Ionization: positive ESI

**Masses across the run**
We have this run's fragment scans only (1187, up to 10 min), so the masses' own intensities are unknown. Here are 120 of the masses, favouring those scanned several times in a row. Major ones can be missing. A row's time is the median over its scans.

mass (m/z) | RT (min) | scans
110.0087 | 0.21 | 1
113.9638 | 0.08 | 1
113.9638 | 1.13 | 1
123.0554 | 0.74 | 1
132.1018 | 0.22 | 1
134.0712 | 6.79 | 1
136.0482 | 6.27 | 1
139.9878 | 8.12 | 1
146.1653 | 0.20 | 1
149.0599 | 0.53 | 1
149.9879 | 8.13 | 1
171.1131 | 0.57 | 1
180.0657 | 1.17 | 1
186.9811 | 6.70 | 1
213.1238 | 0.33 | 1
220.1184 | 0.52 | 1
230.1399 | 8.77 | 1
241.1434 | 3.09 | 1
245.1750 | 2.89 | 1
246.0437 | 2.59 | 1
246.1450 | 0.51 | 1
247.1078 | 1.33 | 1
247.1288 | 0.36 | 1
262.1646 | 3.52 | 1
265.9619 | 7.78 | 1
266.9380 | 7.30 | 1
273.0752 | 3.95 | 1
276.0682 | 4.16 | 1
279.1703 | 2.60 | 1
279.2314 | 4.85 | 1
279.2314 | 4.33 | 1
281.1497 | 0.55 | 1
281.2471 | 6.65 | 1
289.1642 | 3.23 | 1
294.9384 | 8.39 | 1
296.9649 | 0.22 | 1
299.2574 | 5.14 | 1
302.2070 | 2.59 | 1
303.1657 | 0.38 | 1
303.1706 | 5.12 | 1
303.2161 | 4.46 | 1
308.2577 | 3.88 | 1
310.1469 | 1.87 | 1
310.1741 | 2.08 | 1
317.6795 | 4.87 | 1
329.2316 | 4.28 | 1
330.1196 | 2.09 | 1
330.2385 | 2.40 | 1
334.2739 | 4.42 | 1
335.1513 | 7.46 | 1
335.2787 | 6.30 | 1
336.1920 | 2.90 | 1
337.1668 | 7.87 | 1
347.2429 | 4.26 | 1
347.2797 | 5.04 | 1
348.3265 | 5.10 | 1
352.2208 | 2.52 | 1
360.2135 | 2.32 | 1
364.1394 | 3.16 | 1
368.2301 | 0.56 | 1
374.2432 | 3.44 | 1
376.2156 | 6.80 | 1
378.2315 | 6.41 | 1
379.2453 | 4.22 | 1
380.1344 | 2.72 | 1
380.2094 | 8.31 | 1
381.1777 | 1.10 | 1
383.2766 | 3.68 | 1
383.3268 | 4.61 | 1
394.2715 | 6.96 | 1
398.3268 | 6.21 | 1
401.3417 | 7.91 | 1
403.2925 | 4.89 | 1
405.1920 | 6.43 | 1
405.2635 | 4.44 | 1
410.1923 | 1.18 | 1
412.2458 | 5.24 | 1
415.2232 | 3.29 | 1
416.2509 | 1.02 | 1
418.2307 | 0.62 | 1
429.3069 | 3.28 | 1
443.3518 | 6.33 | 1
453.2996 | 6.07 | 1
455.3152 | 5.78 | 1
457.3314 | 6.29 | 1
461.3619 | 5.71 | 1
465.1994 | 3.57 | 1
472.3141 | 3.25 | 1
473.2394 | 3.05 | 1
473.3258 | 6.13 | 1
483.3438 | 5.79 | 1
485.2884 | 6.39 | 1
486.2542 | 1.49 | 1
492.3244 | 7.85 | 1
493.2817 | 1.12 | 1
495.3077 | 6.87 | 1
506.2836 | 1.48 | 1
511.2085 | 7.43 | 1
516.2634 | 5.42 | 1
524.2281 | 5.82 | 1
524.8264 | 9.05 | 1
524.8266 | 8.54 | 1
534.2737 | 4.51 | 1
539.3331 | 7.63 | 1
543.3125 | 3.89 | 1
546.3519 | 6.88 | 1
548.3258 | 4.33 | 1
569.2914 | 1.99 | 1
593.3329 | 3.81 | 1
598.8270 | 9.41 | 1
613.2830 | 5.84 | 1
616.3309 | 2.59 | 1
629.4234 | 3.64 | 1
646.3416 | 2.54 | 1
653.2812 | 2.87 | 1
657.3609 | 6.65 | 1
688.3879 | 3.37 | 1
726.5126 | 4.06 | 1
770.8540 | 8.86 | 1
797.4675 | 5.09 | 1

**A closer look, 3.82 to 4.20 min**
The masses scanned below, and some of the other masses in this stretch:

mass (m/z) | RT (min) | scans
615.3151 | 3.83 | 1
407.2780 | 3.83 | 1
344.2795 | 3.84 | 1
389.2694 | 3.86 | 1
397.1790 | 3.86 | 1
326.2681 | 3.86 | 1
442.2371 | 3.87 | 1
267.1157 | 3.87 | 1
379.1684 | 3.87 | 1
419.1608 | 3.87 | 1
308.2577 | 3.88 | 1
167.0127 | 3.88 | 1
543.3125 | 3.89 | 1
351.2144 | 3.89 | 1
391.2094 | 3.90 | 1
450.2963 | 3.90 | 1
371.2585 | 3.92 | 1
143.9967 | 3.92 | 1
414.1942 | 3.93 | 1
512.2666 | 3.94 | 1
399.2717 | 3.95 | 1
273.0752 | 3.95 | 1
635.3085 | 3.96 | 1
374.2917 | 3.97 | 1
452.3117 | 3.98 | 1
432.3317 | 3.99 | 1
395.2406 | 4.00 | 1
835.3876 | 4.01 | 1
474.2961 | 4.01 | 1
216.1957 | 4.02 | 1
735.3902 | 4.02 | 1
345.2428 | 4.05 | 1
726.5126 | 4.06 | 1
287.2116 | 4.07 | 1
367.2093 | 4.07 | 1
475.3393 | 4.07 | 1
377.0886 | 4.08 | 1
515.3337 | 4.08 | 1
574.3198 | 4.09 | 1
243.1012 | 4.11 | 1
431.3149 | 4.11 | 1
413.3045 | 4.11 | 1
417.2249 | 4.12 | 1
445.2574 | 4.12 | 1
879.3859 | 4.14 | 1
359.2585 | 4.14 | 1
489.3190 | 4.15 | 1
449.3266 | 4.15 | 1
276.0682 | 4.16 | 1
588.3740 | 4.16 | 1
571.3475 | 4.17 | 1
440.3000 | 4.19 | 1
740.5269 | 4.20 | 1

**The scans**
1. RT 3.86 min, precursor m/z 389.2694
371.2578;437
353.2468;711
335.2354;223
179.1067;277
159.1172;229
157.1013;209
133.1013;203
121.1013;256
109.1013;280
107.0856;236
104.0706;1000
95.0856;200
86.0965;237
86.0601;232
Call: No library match. No confident formula. Losses from the precursor: H2O to 371.2578. Small ions: 159.1172 C12H15+, 157.1013 C12H13+, 133.1013 C10H13+, 121.1013 C9H13+, 109.1013 C8H13+, 107.0856 C8H11+, 104.0706 C4H10NO2+, 95.0856 C7H11+, 86.0965 C5H12N+, 86.0601 C4H8NO+. Commonly read as 86.0965 (leucine or isoleucine immonium), though other structures fit.

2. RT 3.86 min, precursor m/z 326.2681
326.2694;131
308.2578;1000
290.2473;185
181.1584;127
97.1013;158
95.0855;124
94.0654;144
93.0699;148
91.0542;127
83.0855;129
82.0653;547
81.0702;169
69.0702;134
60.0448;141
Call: Tentatively the lipid SPB 19:3;O3 (C19H35NO3, [M+H]+). Confidence 0.74.
Fragment ions:
  60.0448 = C2H6NO+
  69.0702 = C5H9+
  81.0702 = C6H9+
  82.0653 = C5H8N+
  83.0855 = C6H11+
  91.0542 = C7H7+
  93.0699 = C7H9+
  94.0654 = C6H8N+
  95.0855 = C7H11+
  97.1013 = C7H13+
  181.1584 = C12H21O+
  290.2473 = C19H32NO+
  308.2578 = C19H34NO2+
  326.2694 = C19H36NO3+ precursor

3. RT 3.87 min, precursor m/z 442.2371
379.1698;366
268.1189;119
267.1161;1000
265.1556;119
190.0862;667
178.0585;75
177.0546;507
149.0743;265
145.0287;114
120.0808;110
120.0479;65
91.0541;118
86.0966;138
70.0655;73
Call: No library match. Tentative formulas, best first: C21H36N3O5S+, score 0.30. Small ions: 120.0808 C8H10N+, 91.0541 C7H7+, 86.0966 C5H12N+, 70.0655 C4H8N+.

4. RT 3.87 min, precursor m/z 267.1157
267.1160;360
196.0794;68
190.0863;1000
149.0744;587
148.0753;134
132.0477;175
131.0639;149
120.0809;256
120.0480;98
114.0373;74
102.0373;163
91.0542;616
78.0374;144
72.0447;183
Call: Tentatively 3-[(2-phenylacetyl)amino]-N-(2-sulfanylethyl)propanamide, O=C(CCNC(=O)Cc1ccccc1)NCCS (C13H18N2O2S, [M+H]+). Confidence 0.65.
Fragment ions:
  72.0447 = C3H6NO+
  78.0374 = C2H8NS+
  91.0542 = C7H7+
  102.0373 = C4H8NS+
  114.0373 = C5H8NS+
  120.0480 = C4H10NOS+
  120.0809 = C8H10N+
  131.0639 = C5H11N2S+
  132.0477 = C5H10NOS+
  148.0753 = C9H10NO+
  149.0744 = C5H13N2OS+
  190.0863 = C11H12NO2+
  196.0794 = C10H14NOS+
  267.1160 = C13H19N2O2S+ precursor
Possible structures for C13H18N2O2S [M+H]+ (probability):
  3-[(2-phenylacetyl)amino]-N-(2-sulfanylethyl)propanamide, O=C(CCNC(=O)Cc1ccccc1)NCCS 65%
  something else 35%

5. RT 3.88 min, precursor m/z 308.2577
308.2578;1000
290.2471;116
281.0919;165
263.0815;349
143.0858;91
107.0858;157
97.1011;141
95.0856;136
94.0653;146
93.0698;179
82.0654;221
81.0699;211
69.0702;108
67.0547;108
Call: Comes out with scan 2, and together they fit one molecule, C19H35NO3, as [M+H]+ there and [M+H-H2O]+ here. That would make the ion C19H34NO2+.
Fragment ions:
  67.0547 = C5H7+
  69.0702 = C5H9+
  81.0699 = C6H9+
  93.0698 = C7H9+
  95.0856 = C7H11+
  97.1011 = C7H13+
  107.0858 = C8H11+
  143.0858 = C11H11+
  290.2471 = C19H32NO+
  308.2578 = C19H34NO2+ precursor

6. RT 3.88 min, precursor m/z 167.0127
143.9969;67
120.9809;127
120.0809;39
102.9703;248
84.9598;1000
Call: Likely inorganic or metal-containing ion. Confidence 0.80.

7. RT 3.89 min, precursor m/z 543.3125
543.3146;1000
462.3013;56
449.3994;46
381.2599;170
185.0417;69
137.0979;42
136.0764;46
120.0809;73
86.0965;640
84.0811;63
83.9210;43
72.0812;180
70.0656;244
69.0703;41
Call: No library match. No confident formula. Losses from the precursor: C6H10O5 to 381.2599. Small ions: 136.0764 C8H10NO+, 120.0809 C8H10N+, 86.0965 C5H12N+, 84.0811 C5H10N+, 72.0812 C4H10N+, 70.0656 C4H8N+, 69.0703 C5H9+. Commonly read as 86.0965 (leucine or isoleucine immonium), 70.0656 (proline immonium), though other structures fit.

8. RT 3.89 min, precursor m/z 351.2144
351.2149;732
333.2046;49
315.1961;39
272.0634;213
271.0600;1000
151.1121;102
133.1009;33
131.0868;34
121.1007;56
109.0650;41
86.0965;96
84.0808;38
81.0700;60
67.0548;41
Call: Ion formula probably C20H31O5+. This scan alone may not settle the call. Some main peaks are unassigned, so the spectrum may be mixed.

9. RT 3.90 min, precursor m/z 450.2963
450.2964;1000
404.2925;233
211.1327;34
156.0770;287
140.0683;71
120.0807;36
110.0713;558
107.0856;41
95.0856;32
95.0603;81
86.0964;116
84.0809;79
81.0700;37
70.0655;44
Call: Ion formula probably C24H40N3O5+. Confidence 0.58.
Fragment ions:
  70.0655 = C4H8N+
  81.0700 = C6H9+
  84.0809 = C5H10N+
  86.0964 = C5H12N+
  95.0603 = C5H7N2+
  95.0856 = C7H11+
  107.0856 = C8H11+
  110.0713 = C5H8N3+
  120.0807 = C8H10N+
  156.0770 = C6H10N3O2+
  211.1327 = C12H19O3+
  404.2925 = C23H38N3O3+
  450.2964 = C24H40N3O5+ precursor

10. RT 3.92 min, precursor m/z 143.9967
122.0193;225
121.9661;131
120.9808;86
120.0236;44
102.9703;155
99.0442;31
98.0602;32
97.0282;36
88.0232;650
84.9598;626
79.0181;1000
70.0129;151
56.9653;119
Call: Likely inorganic or metal-containing ion. This scan alone may not settle the call. Confidence 0.78.

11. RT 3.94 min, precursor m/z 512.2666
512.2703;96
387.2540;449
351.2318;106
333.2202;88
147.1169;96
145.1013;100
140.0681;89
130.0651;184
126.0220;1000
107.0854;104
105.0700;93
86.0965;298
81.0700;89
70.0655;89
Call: Ion C26H42NO7S+, likely [M+H]+ of C26H41NO7S; structure open. Confidence 0.87. Class: Steroids and steroid derivatives.
Fragment ions:
  70.0655 = C4H8N+
  81.0700 = C6H9+
  86.0965 = C5H12N+
  105.0700 = C8H9+
  107.0854 = C8H11+
  126.0220 = C2H8NO3S+
  130.0651 = C9H8N+
  145.1013 = C11H13+
  147.1169 = C11H15+
  333.2202 = C24H29O+
  351.2318 = C24H31O2+
  387.2540 = C24H35O4+
  512.2703 = C26H42NO7S+ precursor

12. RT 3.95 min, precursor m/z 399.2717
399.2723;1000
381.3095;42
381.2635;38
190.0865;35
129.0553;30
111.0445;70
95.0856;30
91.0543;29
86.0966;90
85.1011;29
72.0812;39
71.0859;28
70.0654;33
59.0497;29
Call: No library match. No confident formula. Small ions: 129.0553 C6H9O3+, 111.0445 C6H7O2+, 95.0856 C7H11+, 91.0543 C7H7+, 86.0966 C5H12N+, 85.1011 C6H13+, 72.0812 C4H10N+, 71.0859 C5H11+, 70.0654 C4H8N+, 59.0497 C3H7O+. Commonly read as 91.0543 (benzyl or tropylium), 86.0966 (leucine or isoleucine immonium), 70.0654 (proline immonium), though other structures fit.

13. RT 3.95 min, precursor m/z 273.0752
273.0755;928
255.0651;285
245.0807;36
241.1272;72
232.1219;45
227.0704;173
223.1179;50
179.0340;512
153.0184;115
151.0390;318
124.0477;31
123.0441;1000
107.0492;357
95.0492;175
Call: Tentatively BIDD:ER0071, O=C1c2c(O)cc(O)cc2OCC1c1ccc(O)cc1 (C15H12O5, [M+H]+). Confidence 0.53. Class: Isoflavonoids.
Fragment ions:
  95.0492 = C6H7O+
  107.0492 = C7H7O+
  123.0441 = C7H7O2+
  151.0390 = C8H7O3+
  153.0184 = C7H5O4+
  179.0340 = C9H7O4+
  227.0704 = C14H11O3+
  255.0651 = C15H11O4+
  273.0755 = C15H13O5+ precursor
Possible structures for C15H12O5 [M+H]+ (probability):
  BIDD:ER0071, O=C1c2c(O)cc(O)cc2OCC1c1ccc(O)cc1 53%
  6-Hydroxydihydrodaidzein, O=C1c2cc(O)c(O)cc2OCC1c1ccc(O)cc1 18%
  8-Hydroxydihydrodaidzein, O=C1c2ccc(O)c(O)c2OCC1c1ccc(O)cc1 5%
  7,8-dihydroxy-3-(4-hydroxyphenyl)-3,4-dihydrochromen-2-one, O=C1Oc2c(ccc(O)c2O)CC1c1ccc(O)cc1 4%
  something else 20%

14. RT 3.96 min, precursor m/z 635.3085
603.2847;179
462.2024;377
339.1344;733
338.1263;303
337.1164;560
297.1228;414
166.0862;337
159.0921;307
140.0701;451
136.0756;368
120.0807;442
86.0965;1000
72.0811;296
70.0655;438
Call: Ion C34H43N4O8+, likely [M+H]+ of C34H42N4O8; structure open. Confidence 0.87. Class: Tetrapyrroles and derivatives.
Fragment ions:
  70.0655 = C4H8N+
  72.0811 = C4H10N+
  86.0965 = C5H12N+
  120.0807 = C8H10N+
  136.0756 = C8H10NO+
  140.0701 = C7H10NO2+
  159.0921 = C10H11N2+
  166.0862 = C9H12NO2+
  297.1228 = C17H17N2O3+
  338.1263 = C19H18N2O4+•
  339.1344 = C19H19N2O4+
  462.2024 = C26H28N3O5+
  603.2847 = C33H39N4O7+
Possible structures for C34H42N4O8 [M+H]+ (probability):
  CCC1=C(C)C(Cc2[nH]c(C3c4[nH]c(CC5NC(=O)C(C)=C5CCO)c(C)c4C(=O)C3C(=O)OC)c(CCC(=O)O)c2C)NC1=O (in silico) 12%
  something else 88%

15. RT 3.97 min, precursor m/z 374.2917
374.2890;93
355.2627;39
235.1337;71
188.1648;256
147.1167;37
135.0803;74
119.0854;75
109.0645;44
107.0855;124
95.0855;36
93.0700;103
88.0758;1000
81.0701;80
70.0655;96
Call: Ion C20H40NO5+, likely [M+H]+ of C20H39NO5; structure open. This scan alone may not settle the call. Confidence 0.70.
Fragment ions:
  70.0655 = C4H8N+
  81.0701 = C6H9+
  88.0758 = C4H10NO+
  93.0700 = C7H9+
  107.0855 = C8H11+
  109.0645 = C7H9O+
  119.0854 = C9H11+
  135.0803 = C9H11O+
  188.1648 = C10H22NO2+
  374.2890 = C20H40NO5+ precursor

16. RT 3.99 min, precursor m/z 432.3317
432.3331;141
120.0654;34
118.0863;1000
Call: Ion formula probably C23H46NO6+. Confidence 0.61.
Fragment ions:
  118.0863 = C5H12NO2+
  432.3331 = C23H46NO6+ precursor

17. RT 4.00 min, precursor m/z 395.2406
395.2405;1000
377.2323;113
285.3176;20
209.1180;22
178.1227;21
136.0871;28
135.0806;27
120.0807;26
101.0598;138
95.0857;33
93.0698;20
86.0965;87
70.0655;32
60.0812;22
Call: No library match. No confident formula. Small ions: 135.0806 C9H11O+, 120.0807 C8H10N+, 101.0598 C5H9O2+, 95.0857 C7H11+, 93.0698 C7H9+, 86.0965 C5H12N+, 70.0655 C4H8N+, 60.0812 C3H10N+. Commonly read as 120.0807 (phenylalanine immonium), 86.0965 (leucine or isoleucine immonium), 70.0655 (proline immonium), though other structures fit.

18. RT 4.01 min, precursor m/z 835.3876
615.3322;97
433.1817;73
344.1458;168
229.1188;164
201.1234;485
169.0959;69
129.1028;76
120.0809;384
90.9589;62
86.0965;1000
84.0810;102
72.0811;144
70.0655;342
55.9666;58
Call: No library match. No confident formula. Small ions: 129.1028 C6H13N2O+, 120.0809 C8H10N+, 86.0965 C5H12N+, 84.0810 C5H10N+, 72.0811 C4H10N+, 70.0655 C4H8N+. Commonly read as 120.0809 (phenylalanine immonium), 86.0965 (leucine or isoleucine immonium), 70.0655 (proline immonium), though other structures fit.

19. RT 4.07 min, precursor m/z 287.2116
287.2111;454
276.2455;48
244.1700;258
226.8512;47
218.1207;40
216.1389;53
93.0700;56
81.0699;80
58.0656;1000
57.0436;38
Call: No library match. Tentative formulas, best first: C18H27N2O+, score 0.88. If right, neutral C18H26N2O, [M+H]+. Assuming C18H27N2O+: assigned product ions: 244.1700 C16H22NO+, 216.1389 C14H18NO+, 93.0700 C7H9+, 81.0699 C6H9+, 58.0656 C3H8N+.

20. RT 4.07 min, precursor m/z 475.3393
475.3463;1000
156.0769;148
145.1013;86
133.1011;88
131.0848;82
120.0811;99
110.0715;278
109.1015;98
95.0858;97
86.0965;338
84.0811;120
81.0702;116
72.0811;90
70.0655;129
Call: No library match. Tentative formulas, best first: C25H43N6O3+, score 0.10. Small ions: 156.0769 C6H10N3O2+, 145.1013 C11H13+, 133.1011 C10H13+, 131.0848 C10H11+, 120.0811 C8H10N+, 109.1015 C8H13+, 95.0858 C7H11+, 86.0965 C5H12N+, 84.0811 C5H10N+, 81.0702 C6H9+, 72.0811 C4H10N+, 70.0655 C4H8N+. Commonly read as 120.0811 (phenylalanine immonium), 86.0965 (leucine or isoleucine immonium), 84.0811 (lysine or pipecolate immonium), though other structures fit.

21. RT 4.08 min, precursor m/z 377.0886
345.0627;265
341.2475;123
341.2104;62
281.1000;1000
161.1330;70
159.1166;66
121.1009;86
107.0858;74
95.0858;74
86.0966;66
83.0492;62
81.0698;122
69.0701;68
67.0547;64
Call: Ion C14H18N4NaO5S+, likely [M+Na]+ of C14H18N4O5S; structure open. Another ion of the same compound would help confirm this. Confidence 0.88.
Fragment ions:
  67.0547 = C5H7+
  69.0701 = C5H9+
  81.0698 = C6H9+
  83.0492 = C5H7O+
  86.0966 = C5H12N+
  95.0858 = C7H11+
  107.0858 = C8H11+
  121.1009 = C9H13+
  159.1166 = C12H15+
  161.1330 = C12H17+
  281.1000 = C13H14N4NaO2+
  345.0627 = C13H14N4NaO4S+

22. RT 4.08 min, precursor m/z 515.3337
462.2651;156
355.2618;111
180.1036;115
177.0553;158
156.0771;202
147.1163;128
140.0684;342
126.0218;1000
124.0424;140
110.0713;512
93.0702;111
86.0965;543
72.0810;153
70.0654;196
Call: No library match. No confident formula. Small ions: 147.1163 C11H15+, 110.0713 C5H8N3+, 93.0702 C7H9+, 86.0965 C5H12N+, 72.0810 C4H10N+, 70.0654 C4H8N+. Commonly read as 110.0713 (histidine immonium), 86.0965 (leucine or isoleucine immonium), 70.0654 (proline immonium), though other structures fit.

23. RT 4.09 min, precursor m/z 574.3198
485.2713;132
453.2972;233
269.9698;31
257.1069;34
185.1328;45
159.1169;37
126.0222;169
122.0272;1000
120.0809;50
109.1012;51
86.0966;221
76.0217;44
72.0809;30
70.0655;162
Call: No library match. No confident formula. Small ions: 120.0809 C8H10N+, 109.1012 C8H13+, 86.0966 C5H12N+, 70.0655 C4H8N+. Commonly read as 86.0966 (leucine or isoleucine immonium), 70.0655 (proline immonium), though other structures fit.

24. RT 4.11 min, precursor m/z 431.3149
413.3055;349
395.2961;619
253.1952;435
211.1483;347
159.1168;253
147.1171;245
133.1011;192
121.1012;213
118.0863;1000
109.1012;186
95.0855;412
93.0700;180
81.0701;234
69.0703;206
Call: Ion C27H43O4+, likely [M+H]+ of C27H42O4; structure open. Confidence 0.73.
Fragment ions:
  69.0703 = C5H9+
  81.0701 = C6H9+
  93.0700 = C7H9+
  95.0855 = C7H11+
  109.1012 = C8H13+
  121.1012 = C9H13+
  133.1011 = C10H13+
  147.1171 = C11H15+
  159.1168 = C12H15+
  211.1483 = C16H19+
  253.1952 = C19H25+
  395.2961 = C27H39O2+
  413.3055 = C27H41O3+

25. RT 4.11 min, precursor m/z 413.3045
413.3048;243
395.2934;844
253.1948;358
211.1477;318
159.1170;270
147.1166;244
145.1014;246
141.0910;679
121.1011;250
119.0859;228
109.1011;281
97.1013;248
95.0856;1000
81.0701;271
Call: Appears at about the same time as scan 24, and the two masses fit one molecule, C27H42O4, as [M+H]+ there and [M+H-H2O]+ here. Going by this scan only: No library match. No confident formula. Losses from the precursor: H2O to 395.2934. Small ions: 159.1170 C12H15+, 147.1166 C11H15+, 145.1014 C11H13+, 121.1011 C9H13+, 119.0859 C9H11+, 109.1011 C8H13+, 97.1013 C7H13+, 95.0856 C7H11+, 81.0701 C6H9+.

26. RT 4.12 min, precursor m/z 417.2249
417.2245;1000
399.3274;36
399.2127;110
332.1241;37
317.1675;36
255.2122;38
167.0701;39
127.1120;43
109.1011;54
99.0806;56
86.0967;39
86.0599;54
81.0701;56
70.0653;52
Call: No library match. Tentative formulas, best first: C19H33N2O8+, score 0.09. Small ions: 127.1120 C8H15O+, 109.1011 C8H13+, 99.0806 C6H11O+, 86.0967 C5H12N+, 86.0599 C4H8NO+, 81.0701 C6H9+, 70.0653 C4H8N+. Commonly read as 86.0967 (leucine or isoleucine immonium), 70.0653 (proline immonium), though other structures fit.

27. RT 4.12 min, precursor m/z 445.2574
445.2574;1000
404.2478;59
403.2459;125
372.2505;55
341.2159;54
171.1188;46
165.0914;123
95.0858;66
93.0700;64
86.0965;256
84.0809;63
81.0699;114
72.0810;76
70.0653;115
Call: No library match. No confident formula. Losses from the precursor: C2H2O to 403.2459. Small ions: 95.0858 C7H11+, 93.0700 C7H9+, 86.0965 C5H12N+, 84.0809 C5H10N+, 81.0699 C6H9+, 72.0810 C4H10N+, 70.0653 C4H8N+. Commonly read as 86.0965 (leucine or isoleucine immonium), 84.0809 (lysine or pipecolate immonium), 70.0653 (proline immonium), though other structures fit.

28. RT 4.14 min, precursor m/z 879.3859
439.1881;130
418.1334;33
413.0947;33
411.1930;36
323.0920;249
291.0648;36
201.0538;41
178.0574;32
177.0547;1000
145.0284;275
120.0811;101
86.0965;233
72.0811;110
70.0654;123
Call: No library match. No confident formula. Small ions: 120.0811 C8H10N+, 86.0965 C5H12N+, 72.0811 C4H10N+, 70.0654 C4H8N+. Commonly read as 86.0965 (leucine or isoleucine immonium), though other structures fit.

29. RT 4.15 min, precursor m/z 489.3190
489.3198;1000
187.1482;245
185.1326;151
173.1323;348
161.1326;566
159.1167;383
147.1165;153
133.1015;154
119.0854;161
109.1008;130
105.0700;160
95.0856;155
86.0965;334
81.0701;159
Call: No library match. No confident formula. Small ions: 173.1323 C13H17+, 161.1326 C12H17+, 159.1167 C12H15+, 147.1165 C11H15+, 133.1015 C10H13+, 119.0854 C9H11+, 109.1008 C8H13+, 105.0700 C8H9+, 95.0856 C7H11+, 86.0965 C5H12N+, 81.0701 C6H9+. Commonly read as 86.0965 (leucine or isoleucine immonium), though other structures fit.

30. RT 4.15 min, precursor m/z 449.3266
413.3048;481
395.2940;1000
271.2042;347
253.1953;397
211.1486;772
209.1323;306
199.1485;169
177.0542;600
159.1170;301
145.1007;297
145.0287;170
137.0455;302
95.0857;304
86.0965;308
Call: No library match. No confident formula. Losses from the precursor: 2 H2O to 413.3048, 3 H2O to 395.2940. Small ions: 159.1170 C12H15+, 145.1007 C11H13+, 95.0857 C7H11+, 86.0965 C5H12N+. Commonly read as 86.0965 (leucine or isoleucine immonium), though other structures fit.

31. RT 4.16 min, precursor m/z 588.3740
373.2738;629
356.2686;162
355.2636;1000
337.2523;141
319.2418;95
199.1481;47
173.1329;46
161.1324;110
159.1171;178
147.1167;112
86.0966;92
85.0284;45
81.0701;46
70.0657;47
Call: Ion C30H54NO10+, likely [M+NH4]+ of C30H50O10; structure open. Some main peaks are unassigned, so the spectrum may be mixed.

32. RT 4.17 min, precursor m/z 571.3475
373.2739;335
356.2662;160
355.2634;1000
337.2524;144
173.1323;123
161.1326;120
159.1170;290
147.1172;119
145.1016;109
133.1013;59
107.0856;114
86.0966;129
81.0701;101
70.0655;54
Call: Comes out with scan 31, and together they fit one molecule, C30H50O10, as [M+NH4]+ there and [M+H]+ here. Going by this scan only: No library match. No confident formula. Small ions: 173.1323 C13H17+, 161.1326 C12H17+, 159.1170 C12H15+, 147.1172 C11H15+, 145.1016 C11H13+, 133.1013 C10H13+, 107.0856 C8H11+, 86.0966 C5H12N+, 81.0701 C6H9+, 70.0655 C4H8N+.

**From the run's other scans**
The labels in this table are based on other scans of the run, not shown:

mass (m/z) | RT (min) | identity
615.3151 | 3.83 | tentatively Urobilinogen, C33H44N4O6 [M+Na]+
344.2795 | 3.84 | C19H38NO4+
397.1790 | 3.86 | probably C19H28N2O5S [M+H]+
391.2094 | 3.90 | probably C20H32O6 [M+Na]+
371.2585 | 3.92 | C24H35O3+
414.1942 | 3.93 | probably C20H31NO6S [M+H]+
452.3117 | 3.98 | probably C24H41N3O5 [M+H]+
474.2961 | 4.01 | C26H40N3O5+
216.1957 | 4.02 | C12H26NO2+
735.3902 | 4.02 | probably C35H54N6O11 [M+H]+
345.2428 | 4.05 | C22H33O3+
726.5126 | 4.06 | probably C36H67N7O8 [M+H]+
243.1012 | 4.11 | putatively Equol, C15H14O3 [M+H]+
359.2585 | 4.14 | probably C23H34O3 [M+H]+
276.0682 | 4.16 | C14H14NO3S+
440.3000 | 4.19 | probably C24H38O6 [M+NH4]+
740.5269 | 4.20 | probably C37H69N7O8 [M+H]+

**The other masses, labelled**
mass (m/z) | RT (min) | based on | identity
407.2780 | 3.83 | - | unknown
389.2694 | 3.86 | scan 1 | unknown
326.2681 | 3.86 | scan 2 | tentatively SPB 19:3;O3, C19H35NO3 [M+H]+
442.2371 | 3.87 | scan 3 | unknown
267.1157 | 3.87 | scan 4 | tentatively 3-[(2-phenylacetyl)amino]-N-(2-sulfanylethyl)propanamide, C13H18N2O2S [M+H]+
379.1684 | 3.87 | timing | probably [M+H-H2O]+ of the molecule that gives 397.1790 (C19H28N2O5S)
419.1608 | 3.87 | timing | probably [M+Na]+ of the molecule that gives 397.1790 (C19H28N2O5S)
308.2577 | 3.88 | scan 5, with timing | probably [M+H-H2O]+ of the molecule that gives 326.2681 (tentatively SPB 19:3;O3)
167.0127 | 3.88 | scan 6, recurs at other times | probably an inorganic or metal-containing ion (perhaps background, or a peak's tail)
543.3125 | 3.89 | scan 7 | unknown
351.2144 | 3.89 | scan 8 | tentatively C20H31O5+ (the spectrum may be mixed)
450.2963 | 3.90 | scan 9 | tentatively C24H40N3O5+
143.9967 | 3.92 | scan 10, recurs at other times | probably an inorganic or metal-containing ion (perhaps background, or a peak's tail)
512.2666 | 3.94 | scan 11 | probably C26H41NO7S [M+H]+
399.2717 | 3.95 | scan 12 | unknown
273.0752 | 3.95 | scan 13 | tentatively BIDD:ER0071, C15H12O5 [M+H]+
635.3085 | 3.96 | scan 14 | probably C34H42N4O8 [M+H]+
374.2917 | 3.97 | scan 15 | probably C20H39NO5 [M+H]+
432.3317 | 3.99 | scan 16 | tentatively C23H46NO6+
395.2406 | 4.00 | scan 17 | unknown
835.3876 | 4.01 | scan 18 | unknown
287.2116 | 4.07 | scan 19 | unknown
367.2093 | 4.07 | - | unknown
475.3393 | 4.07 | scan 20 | unknown
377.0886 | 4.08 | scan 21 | probably C14H18N4O5S [M+Na]+
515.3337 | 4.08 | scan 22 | unknown
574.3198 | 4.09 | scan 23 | unknown
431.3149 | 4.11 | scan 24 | probably C27H42O4 [M+H]+
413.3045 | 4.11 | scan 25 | unknown
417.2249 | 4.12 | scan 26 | unknown
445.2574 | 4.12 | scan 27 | unknown
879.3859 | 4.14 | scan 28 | unknown
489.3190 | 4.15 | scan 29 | unknown
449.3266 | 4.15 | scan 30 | unknown
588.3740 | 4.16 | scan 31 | probably C30H50O10 [M+NH4]+ (the spectrum may be mixed)
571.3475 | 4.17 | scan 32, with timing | probably [M+H]+ of the molecule that gives 588.3740 (C30H50O10)

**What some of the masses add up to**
- At 3.86 min, 3 masses probably come from one molecule, C19H28N2O5S: 397.1790 [M+H]+, 419.1608 [M+Na]+ and 379.1684 [M+H-H2O]+.
- At 3.86 min, 2 masses probably come from one molecule, tentatively SPB 19:3;O3 (C19H35NO3): 326.2681 [M+H]+ and 308.2577 [M+H-H2O]+.
- At 4.16 min, 2 masses probably come from one molecule, C30H50O10: 588.3740 [M+NH4]+ and 571.3475 [M+H]+.